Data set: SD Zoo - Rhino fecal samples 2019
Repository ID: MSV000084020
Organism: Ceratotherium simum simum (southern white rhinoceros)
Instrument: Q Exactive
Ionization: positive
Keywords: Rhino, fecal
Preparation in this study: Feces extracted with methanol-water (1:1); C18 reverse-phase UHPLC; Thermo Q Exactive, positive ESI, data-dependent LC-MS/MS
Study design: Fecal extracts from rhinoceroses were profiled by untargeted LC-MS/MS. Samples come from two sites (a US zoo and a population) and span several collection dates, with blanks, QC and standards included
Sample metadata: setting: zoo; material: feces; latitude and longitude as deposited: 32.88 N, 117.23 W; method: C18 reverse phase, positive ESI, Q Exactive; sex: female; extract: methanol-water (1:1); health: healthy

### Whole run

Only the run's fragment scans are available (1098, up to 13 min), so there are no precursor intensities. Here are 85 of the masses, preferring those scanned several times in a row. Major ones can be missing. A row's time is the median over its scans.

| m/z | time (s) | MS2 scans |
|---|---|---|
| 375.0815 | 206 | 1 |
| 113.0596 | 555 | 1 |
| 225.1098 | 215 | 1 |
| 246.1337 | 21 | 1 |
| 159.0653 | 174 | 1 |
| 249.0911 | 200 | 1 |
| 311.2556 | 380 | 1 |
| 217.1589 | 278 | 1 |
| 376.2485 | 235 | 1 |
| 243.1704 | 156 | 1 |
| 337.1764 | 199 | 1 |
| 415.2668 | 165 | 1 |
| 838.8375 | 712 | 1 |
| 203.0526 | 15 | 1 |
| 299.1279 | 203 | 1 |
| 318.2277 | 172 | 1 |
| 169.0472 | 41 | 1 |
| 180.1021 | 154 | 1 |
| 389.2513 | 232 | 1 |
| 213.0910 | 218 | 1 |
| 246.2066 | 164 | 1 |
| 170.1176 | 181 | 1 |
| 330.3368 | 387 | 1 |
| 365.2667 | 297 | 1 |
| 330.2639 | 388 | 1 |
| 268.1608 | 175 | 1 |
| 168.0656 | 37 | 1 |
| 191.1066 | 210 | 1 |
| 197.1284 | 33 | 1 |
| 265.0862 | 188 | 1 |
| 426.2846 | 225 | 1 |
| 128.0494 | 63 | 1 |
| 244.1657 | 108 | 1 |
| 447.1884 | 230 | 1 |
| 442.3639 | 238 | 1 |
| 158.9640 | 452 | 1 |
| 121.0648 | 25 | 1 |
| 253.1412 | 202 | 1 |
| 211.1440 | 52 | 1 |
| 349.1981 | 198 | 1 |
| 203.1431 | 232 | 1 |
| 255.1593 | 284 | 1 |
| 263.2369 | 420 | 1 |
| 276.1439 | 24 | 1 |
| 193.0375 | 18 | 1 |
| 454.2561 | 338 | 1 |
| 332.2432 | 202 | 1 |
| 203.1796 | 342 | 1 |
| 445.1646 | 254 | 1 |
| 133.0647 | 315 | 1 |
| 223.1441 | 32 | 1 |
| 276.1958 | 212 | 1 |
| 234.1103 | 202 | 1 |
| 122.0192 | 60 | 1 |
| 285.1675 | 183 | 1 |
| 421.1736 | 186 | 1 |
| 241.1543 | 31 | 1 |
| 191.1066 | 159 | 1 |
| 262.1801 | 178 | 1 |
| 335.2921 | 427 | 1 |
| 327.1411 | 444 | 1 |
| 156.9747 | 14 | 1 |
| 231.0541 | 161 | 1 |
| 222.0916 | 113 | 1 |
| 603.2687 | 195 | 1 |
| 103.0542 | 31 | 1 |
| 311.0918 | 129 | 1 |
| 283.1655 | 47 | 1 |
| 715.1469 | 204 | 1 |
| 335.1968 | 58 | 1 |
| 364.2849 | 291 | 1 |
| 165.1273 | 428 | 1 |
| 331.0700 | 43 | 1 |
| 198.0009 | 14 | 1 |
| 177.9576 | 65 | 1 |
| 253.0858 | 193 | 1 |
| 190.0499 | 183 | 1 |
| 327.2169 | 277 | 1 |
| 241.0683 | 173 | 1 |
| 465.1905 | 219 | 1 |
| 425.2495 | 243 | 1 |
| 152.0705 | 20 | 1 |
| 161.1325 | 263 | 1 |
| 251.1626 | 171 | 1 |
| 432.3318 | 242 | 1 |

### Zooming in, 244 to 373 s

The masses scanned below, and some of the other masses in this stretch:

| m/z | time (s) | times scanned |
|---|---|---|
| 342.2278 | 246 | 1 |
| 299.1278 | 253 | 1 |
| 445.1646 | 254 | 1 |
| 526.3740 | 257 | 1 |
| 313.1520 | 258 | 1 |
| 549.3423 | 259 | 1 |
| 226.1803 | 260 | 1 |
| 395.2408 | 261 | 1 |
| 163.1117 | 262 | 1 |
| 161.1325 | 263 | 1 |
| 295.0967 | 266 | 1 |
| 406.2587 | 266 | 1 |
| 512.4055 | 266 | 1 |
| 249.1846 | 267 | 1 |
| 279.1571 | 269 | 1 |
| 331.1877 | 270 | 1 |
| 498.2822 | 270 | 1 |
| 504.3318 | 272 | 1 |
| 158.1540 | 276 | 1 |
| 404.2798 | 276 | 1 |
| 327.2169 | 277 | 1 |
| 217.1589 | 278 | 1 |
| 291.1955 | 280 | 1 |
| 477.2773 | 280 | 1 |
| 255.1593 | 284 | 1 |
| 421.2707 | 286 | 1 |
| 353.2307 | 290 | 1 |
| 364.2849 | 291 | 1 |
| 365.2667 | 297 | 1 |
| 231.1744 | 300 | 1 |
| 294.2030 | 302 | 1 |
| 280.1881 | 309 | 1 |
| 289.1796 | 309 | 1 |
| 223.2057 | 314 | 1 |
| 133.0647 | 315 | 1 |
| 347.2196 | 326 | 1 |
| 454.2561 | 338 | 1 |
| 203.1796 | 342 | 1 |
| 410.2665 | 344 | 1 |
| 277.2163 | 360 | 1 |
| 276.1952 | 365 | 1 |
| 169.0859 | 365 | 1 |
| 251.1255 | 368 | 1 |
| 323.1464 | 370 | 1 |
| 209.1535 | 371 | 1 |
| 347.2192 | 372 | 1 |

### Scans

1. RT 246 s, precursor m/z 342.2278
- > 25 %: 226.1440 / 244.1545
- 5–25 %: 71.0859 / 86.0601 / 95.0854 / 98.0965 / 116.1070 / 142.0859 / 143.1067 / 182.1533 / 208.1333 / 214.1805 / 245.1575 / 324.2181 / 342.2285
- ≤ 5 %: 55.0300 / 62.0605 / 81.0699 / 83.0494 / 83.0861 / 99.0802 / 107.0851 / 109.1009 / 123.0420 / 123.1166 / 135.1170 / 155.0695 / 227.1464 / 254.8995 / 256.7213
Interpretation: Ion formula probably C18H32NO5+. Confidence 0.82.
Peaks: 342.2285: C18H32NO5+ (precursor) | 244.1545: C12H22NO4+ loss of C6H10O | 226.1440: C12H20NO3+ loss of C6H12O2 | 214.1805: C12H24NO2+ loss of C6H8O3 | 208.1333: C12H18NO2+ loss of C6H14O3 | 182.1533: C11H20NO+ loss of C7H12O4 | 143.1067: C8H15O2+ loss of C10H17NO3 | 142.0859: C7H12NO2+ | 135.1170: C10H15+ | 123.1166: C9H15+ | 116.1070: C6H14NO+ | 99.0802: C6H11O+ | 98.0965: C6H12N+ | 95.0854: C7H11+ | 86.0601: C4H8NO+ | 83.0494: C5H7O+ | 81.0699: C6H9+ | 71.0859: C5H11+ | 62.0605: C2H8NO+

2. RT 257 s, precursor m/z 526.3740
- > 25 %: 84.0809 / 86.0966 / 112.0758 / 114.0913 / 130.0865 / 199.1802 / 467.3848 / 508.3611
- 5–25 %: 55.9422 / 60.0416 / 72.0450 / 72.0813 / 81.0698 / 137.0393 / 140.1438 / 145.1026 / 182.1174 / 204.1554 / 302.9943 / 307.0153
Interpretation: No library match. No formula scored well. Fragments with one fitting formula: 140.1438 C9H18N+, 130.0865 C6H12NO2+, 114.0913 C6H12NO+, 112.0758 C6H10NO+, 86.0966 C5H12N+, 84.0809 C5H10N+, 81.0698 C6H9+, 72.0813 C4H10N+.

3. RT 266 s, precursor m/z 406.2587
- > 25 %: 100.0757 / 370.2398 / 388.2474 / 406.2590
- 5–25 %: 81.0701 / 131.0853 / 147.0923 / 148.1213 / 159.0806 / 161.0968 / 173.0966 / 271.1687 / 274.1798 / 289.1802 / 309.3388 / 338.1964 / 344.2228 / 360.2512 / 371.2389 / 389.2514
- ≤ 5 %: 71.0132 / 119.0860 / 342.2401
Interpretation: Composition C23H36NO5+; not identified further. Confidence 0.99.
Peaks: 406.2590: C23H36NO5+ (precursor) | 388.2474: C23H34NO4+ loss of H2O | 344.2228: C21H30NO3+ loss of C2H6O2 | 338.1964: C18H28NO5+ loss of C5H8 | 289.1802: C18H25O3+ loss of C5H11NO2 | 274.1798: C17H24NO2+ loss of C6H12O3 | 271.1687: C18H23O2+ loss of C5H13NO3 | 173.0966: C12H13O+ | 161.0968: C11H13O+ | 159.0806: C11H11O+ | 131.0853: C10H11+ | 119.0860: C9H11+ | 100.0757: C5H10NO+ | 81.0701: C6H9+ | 71.0132: C3H3O2+

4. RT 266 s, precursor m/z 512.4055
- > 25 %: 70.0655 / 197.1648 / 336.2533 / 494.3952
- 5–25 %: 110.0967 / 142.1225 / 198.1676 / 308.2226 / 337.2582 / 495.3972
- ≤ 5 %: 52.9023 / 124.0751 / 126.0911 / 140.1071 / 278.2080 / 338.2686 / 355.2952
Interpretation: C28H54N3O5+ fits the precursor's mass; [M+H]+ of C28H53N3O5. Structure not assigned.
Peaks: 494.3952: C28H52N3O4+ loss of H2O | 355.2952: C20H39N2O3+ loss of C8H15NO2 | 338.2686: C20H36NO3+ loss of C8H18N2O2 | 336.2533: C20H34NO3+ loss of C8H20N2O2 | 308.2226: C18H30NO3+ | 197.1648: C11H21N2O+ | 142.1225: C8H16NO+ | 140.1071: C8H14NO+ | 126.0911: C7H12NO+ | 124.0751: C7H10NO+ | 110.0967: C7H12N+ | 70.0655: C4H8N+

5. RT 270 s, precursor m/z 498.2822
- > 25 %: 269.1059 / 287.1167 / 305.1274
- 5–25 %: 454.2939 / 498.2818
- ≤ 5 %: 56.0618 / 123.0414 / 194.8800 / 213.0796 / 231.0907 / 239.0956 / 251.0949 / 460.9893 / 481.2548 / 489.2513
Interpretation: Composition C27H41NNaO6+; not identified further. This ion alone may not settle the call.

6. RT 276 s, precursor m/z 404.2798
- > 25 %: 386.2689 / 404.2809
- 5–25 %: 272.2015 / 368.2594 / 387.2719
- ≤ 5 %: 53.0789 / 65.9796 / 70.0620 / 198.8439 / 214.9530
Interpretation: Likely formula C24H37NO4 ([M+H]+, ion C24H38NO4+). Confidence 0.90.
Peaks: 404.2809: C24H38NO4+ (precursor) | 386.2689: C24H36NO3+ loss of H2O | 368.2594: C24H34NO2+ loss of 2 H2O | 272.2015: C18H26NO+ loss of C6H12O3

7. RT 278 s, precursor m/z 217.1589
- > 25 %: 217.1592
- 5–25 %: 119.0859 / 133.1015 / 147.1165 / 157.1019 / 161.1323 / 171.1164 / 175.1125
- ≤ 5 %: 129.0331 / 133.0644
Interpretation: Composition C15H21O+; not identified further. Confidence 1.00.
Ranked candidates for C15H22O2 [M+H-H2O]+: Sclerosporin, CC1=CC2C(CC1)C(C(=O)O)=CCC2C(C)C (0.28) | CC1CCC2C(C(=O)O)=CC3CC(C)(C)CC132 (0.05) | none of these (0.67)
Peaks: 217.1592: C15H21O+ (precursor) | 175.1125: C12H15O+ loss of C3H6 | 171.1164: C13H15+ loss of C2H6O | 161.1323: C12H17+ loss of C3H4O | 157.1019: C12H13+ loss of C3H8O | 147.1165: C11H15+ loss of C4H6O | 133.1015: C10H13+ loss of C5H8O | 133.0644: C9H9O+ loss of C6H12 | 119.0859: C9H11+ loss of C6H10O

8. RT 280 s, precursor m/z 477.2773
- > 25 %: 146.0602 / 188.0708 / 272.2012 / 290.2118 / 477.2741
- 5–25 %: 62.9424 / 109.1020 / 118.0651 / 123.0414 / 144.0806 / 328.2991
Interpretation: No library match. Formula candidates: C26H41N2O4S+ 0.20. Fragments with one fitting formula: 144.0806 C10H10N+, 118.0651 C8H8N+.

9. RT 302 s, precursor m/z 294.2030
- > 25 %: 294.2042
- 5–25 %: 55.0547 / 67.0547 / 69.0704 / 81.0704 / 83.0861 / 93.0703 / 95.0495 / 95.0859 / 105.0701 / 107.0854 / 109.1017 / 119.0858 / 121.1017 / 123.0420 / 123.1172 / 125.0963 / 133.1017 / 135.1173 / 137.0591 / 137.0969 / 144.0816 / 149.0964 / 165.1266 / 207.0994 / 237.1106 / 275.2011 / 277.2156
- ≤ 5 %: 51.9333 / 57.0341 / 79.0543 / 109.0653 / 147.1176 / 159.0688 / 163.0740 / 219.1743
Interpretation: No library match. No formula scored well. Fragments with one fitting formula: 125.0963 C8H13O+, 123.1172 C9H15+, 95.0859 C7H11+, 93.0703 C7H9+, 81.0704 C6H9+, 79.0543 C6H7+, 69.0704 C5H9+, 67.0547 C5H7+, 55.0547 C4H7+.

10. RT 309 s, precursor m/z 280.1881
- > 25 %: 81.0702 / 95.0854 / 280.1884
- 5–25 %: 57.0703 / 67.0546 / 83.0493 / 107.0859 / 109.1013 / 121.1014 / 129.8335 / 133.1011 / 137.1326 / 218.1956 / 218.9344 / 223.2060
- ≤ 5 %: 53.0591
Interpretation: Likely formula C14H27NO3 ([M+Na]+, ion C14H27NNaO3+). Confidence 0.91. Class: Fatty Acyls. This ion alone may not settle the call.
Peaks: 280.1884: C14H27NNaO3+ (precursor) | 137.1326: C10H17+ loss of C4H10NNaO3 | 133.1011: C10H13+ | 121.1014: C9H13+ | 109.1013: C8H13+ loss of C6H14NNaO3 | 107.0859: C8H11+ | 95.0854: C7H11+ loss of C7H16NNaO3 | 83.0493: C5H7O+ loss of C9H20NNaO2 | 81.0702: C6H9+ loss of C8H18NNaO3 | 67.0546: C5H7+ | 57.0703: C4H9+

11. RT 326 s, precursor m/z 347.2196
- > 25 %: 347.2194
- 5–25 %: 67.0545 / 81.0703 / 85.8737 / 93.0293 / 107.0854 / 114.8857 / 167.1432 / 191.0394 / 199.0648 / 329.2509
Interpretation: Ion formula probably C19H32NaO4+. This ion alone may not settle the call.

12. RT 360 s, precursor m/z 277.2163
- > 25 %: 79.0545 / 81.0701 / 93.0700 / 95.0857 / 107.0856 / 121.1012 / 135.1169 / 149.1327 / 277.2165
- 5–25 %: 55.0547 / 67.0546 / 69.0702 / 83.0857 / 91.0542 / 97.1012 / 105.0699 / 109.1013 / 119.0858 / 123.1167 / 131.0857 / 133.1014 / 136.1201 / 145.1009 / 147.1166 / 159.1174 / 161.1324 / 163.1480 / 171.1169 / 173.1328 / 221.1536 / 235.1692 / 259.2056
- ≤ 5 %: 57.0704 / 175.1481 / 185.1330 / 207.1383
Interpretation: Composition C18H29O2+; not identified further. Confidence 1.00.
Peaks: 277.2165: C18H29O2+ (precursor) | 259.2056: C18H27O+ loss of H2O | 235.1692: C15H23O2+ loss of C3H6 | 221.1536: C14H21O2+ loss of C4H8 | 207.1383: C13H19O2+ loss of C5H10 | 175.1481: C13H19+ loss of C5H10O2 | 173.1328: C13H17+ loss of C5H12O2 | 163.1480: C12H19+ loss of C6H10O2 | 161.1324: C12H17+ loss of C6H12O2 | 159.1174: C12H15+ loss of C6H14O2 | 149.1327: C11H17+ loss of C7H12O2 | 147.1166: C11H15+ loss of C7H14O2 | 145.1009: C11H13+ loss of C7H16O2 | 135.1169: C10H15+ loss of C8H14O2 | 133.1014: C10H13+ loss of C8H16O2 | 131.0857: C10H11+ loss of C8H18O2 | 123.1167: C9H15+ loss of C9H14O2 | 121.1012: C9H13+ loss of C9H16O2 | 119.0858: C9H11+ loss of C9H18O2 | 109.1013: C8H13+ loss of C10H16O2 | 107.0856: C8H11+ loss of C10H18O2 | 105.0699: C8H9+ loss of C10H20O2 | 97.1012: C7H13+ loss of C11H16O2 | 95.0857: C7H11+ loss of C11H18O2 | 93.0700: C7H9+ loss of C11H20O2 | 91.0542: C7H7+ loss of C11H22O2 | 83.0857: C6H11+ loss of C12H18O2 | 81.0701: C6H9+ loss of C12H20O2 | 79.0545: C6H7+ loss of C12H22O2 | 69.0702: C5H9+ | 67.0546: C5H7+ | 57.0704: C4H9+ | 55.0547: C4H7+

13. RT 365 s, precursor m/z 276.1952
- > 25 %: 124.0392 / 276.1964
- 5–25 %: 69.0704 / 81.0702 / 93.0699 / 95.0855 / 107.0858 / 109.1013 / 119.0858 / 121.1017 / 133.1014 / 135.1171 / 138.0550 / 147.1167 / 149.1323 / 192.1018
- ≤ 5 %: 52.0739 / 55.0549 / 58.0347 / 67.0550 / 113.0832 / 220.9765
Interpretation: Likely formula C17H25NO2 ([M+H]+, ion C17H26NO2+). Confidence 0.93.
Ranked candidates for C17H25NO2 [M+H]+: CCC1Oc2cc[nH]c(=O)c2C2C(C)CC(C)CC12C (0.10) | CC1CC(C)C2c3c(ccn(O)c3=O)CC(C)C2(C)C1 (0.08) | CCC1C2c3c(cc[nH]c3=O)OC1(C)CC(C)CC2C (0.06) | none of these (0.76)
Peaks: 276.1964: C17H26NO2+ (precursor) | 192.1018: C11H14NO2+ loss of C6H12 | 149.1323: C11H17+ loss of C6H9NO2 | 147.1167: C11H15+ loss of C6H11NO2 | 138.0550: C7H8NO2+ loss of C10H18 | 135.1171: C10H15+ loss of C7H11NO2 | 133.1014: C10H13+ loss of C7H13NO2 | 124.0392: C6H6NO2+ loss of C11H20 | 121.1017: C9H13+ loss of C8H13NO2 | 119.0858: C9H11+ loss of C8H15NO2 | 109.1013: C8H13+ loss of C9H13NO2 | 107.0858: C8H11+ loss of C9H15NO2 | 95.0855: C7H11+ loss of C10H15NO2 | 93.0699: C7H9+ loss of C10H17NO2 | 81.0702: C6H9+ loss of C11H17NO2 | 69.0704: C5H9+ | 67.0550: C5H7+ | 55.0549: C4H7+

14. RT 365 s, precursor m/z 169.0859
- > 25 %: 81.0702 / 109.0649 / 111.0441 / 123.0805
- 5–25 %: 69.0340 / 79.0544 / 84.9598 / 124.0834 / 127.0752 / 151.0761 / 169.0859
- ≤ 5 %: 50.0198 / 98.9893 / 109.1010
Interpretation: Likely formula C9H12O3 ([M+H]+, ion C9H13O3+). Confidence 0.88.
Ranked candidates for C9H12O3 [M+H]+: 3-methyl-2-(3-oxobutyl)-2H-furan-5-one, CC(=O)CCC1OC(=O)C=C1C (0.18) | 3,5-dimethyl-5-(2-oxopropyl)furan-2-one, CC(=O)CC1(C)C=C(C)C(=O)O1 (0.14) | CC(=O)CCC1=C(C)COC1=O (in silico) (0.07) | CC(=O)CC1OC(=O)C(C)=C1C (in silico) (0.03) | none of these (0.58)
Peaks: 169.0859: C9H13O3+ (precursor) | 151.0761: C9H11O2+ loss of H2O | 127.0752: C7H11O2+ loss of C2H2O | 123.0805: C8H11O+ loss of CH2O2 | 111.0441: C6H7O2+ loss of C3H6O | 109.0649: C7H9O+ loss of C2H4O2 | 81.0702: C6H9+ loss of C3H4O3 | 79.0544: C6H7+ loss of C3H6O3 | 69.0340: C4H5O+ loss of C5H8O2

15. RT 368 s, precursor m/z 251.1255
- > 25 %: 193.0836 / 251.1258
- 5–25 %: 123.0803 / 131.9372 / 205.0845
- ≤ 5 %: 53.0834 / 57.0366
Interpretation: Composition C12H20NaO4+; not identified further. Confidence 0.91.
Peaks: 251.1258: C12H20NaO4+ (precursor) | 205.0845: C10H14NaO3+ loss of C2H6O | 193.0836: C9H14NaO3+ loss of C3H6O | 123.0803: C8H11O+ loss of C4H9NaO3

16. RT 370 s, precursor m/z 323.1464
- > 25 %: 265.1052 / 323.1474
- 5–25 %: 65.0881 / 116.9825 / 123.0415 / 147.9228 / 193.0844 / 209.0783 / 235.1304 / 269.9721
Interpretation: Likely formula C15H24O6 ([M+Na]+, ion C15H24NaO6+). Confidence 0.95.
Ranked candidates for C15H24O6 [M+Na]+: C=CCOC1C(C2COC(C)(C)O2)OC2OC(C)(C)OC21 (0.06) | C=CCC1(O)C(C2COC(C)(C)O2)OC2OC(C)(C)OC21 (0.06) | C=CC1(O)C2OC(C)(C)OC2OC1(C)C1COC(C)(C)O1 (0.03) | none of these (0.85)
Peaks: 323.1474: C15H24NaO6+ (precursor) | 265.1052: C12H18NaO5+ loss of C3H6O | 235.1304: C12H20NaO3+ loss of C3H4O3 | 209.0783: C9H14NaO4+ loss of C6H10O2 | 193.0844: C9H14NaO3+ loss of C6H10O3 | 123.0415: C5H8NaO2+ | 116.9825: C3HO5+

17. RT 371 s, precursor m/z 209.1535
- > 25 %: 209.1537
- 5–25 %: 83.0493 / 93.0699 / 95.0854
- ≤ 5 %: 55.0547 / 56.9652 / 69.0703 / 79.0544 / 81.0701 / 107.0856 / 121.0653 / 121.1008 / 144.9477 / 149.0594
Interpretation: Composition C13H21O2+; not identified further. Confidence 1.00.
Peaks: 209.1537: C13H21O2+ (precursor) | 121.1008: C9H13+ loss of C4H8O2 | 121.0653: C8H9O+ loss of C5H12O | 107.0856: C8H11+ loss of C5H10O2 | 95.0854: C7H11+ loss of C6H10O2 | 93.0699: C7H9+ loss of C6H12O2 | 83.0493: C5H7O+ loss of C8H14O | 81.0701: C6H9+ loss of C7H12O2 | 79.0544: C6H7+ loss of C7H14O2 | 69.0703: C5H9+ loss of C8H12O2 | 55.0547: C4H7+ loss of C9H14O2

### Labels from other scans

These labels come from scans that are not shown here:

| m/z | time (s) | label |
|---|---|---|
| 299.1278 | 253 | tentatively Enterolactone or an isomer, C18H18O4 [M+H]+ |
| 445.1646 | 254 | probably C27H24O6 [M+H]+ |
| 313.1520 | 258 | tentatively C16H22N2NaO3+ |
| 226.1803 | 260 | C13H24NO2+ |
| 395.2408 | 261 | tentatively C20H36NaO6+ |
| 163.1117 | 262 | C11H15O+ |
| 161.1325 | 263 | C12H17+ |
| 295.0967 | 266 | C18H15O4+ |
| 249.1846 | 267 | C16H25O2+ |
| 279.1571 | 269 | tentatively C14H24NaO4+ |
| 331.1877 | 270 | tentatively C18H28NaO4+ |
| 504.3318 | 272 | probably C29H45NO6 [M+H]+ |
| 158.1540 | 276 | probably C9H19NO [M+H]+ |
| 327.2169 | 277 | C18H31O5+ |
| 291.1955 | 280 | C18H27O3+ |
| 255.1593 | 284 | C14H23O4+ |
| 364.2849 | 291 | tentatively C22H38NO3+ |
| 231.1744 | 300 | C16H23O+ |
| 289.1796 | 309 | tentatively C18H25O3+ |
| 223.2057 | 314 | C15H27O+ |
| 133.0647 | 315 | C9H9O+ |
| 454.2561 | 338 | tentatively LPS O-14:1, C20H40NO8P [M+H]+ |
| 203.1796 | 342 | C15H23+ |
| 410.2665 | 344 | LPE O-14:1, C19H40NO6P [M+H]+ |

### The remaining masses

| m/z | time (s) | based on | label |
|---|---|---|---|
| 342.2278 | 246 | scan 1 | tentatively C18H32NO5+ |
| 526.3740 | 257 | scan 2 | no label |
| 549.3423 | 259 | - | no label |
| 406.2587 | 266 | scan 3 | C23H36NO5+ |
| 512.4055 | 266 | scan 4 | probably C28H53N3O5 [M+H]+ |
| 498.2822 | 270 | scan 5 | probably C27H41NNaO6+ |
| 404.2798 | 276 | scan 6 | probably C24H37NO4 [M+H]+ |
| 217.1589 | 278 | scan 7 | C15H21O+ |
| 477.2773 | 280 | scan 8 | no label |
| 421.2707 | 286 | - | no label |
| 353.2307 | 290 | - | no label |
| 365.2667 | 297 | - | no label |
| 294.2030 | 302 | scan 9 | no label |
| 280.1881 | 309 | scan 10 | probably C14H27NO3 [M+Na]+ |
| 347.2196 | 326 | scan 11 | tentatively C19H32NaO4+ |
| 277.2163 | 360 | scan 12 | C18H29O2+ |
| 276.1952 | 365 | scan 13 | probably C17H25NO2 [M+H]+ |
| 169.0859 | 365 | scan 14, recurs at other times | probably C9H12O3 [M+H]+ (perhaps background, or a peak's tail) |
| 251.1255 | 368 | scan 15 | C12H20NaO4+ |
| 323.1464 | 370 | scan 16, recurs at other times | probably C15H24O6 [M+Na]+ (perhaps background, or a peak's tail) |
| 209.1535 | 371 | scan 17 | C13H21O2+ |
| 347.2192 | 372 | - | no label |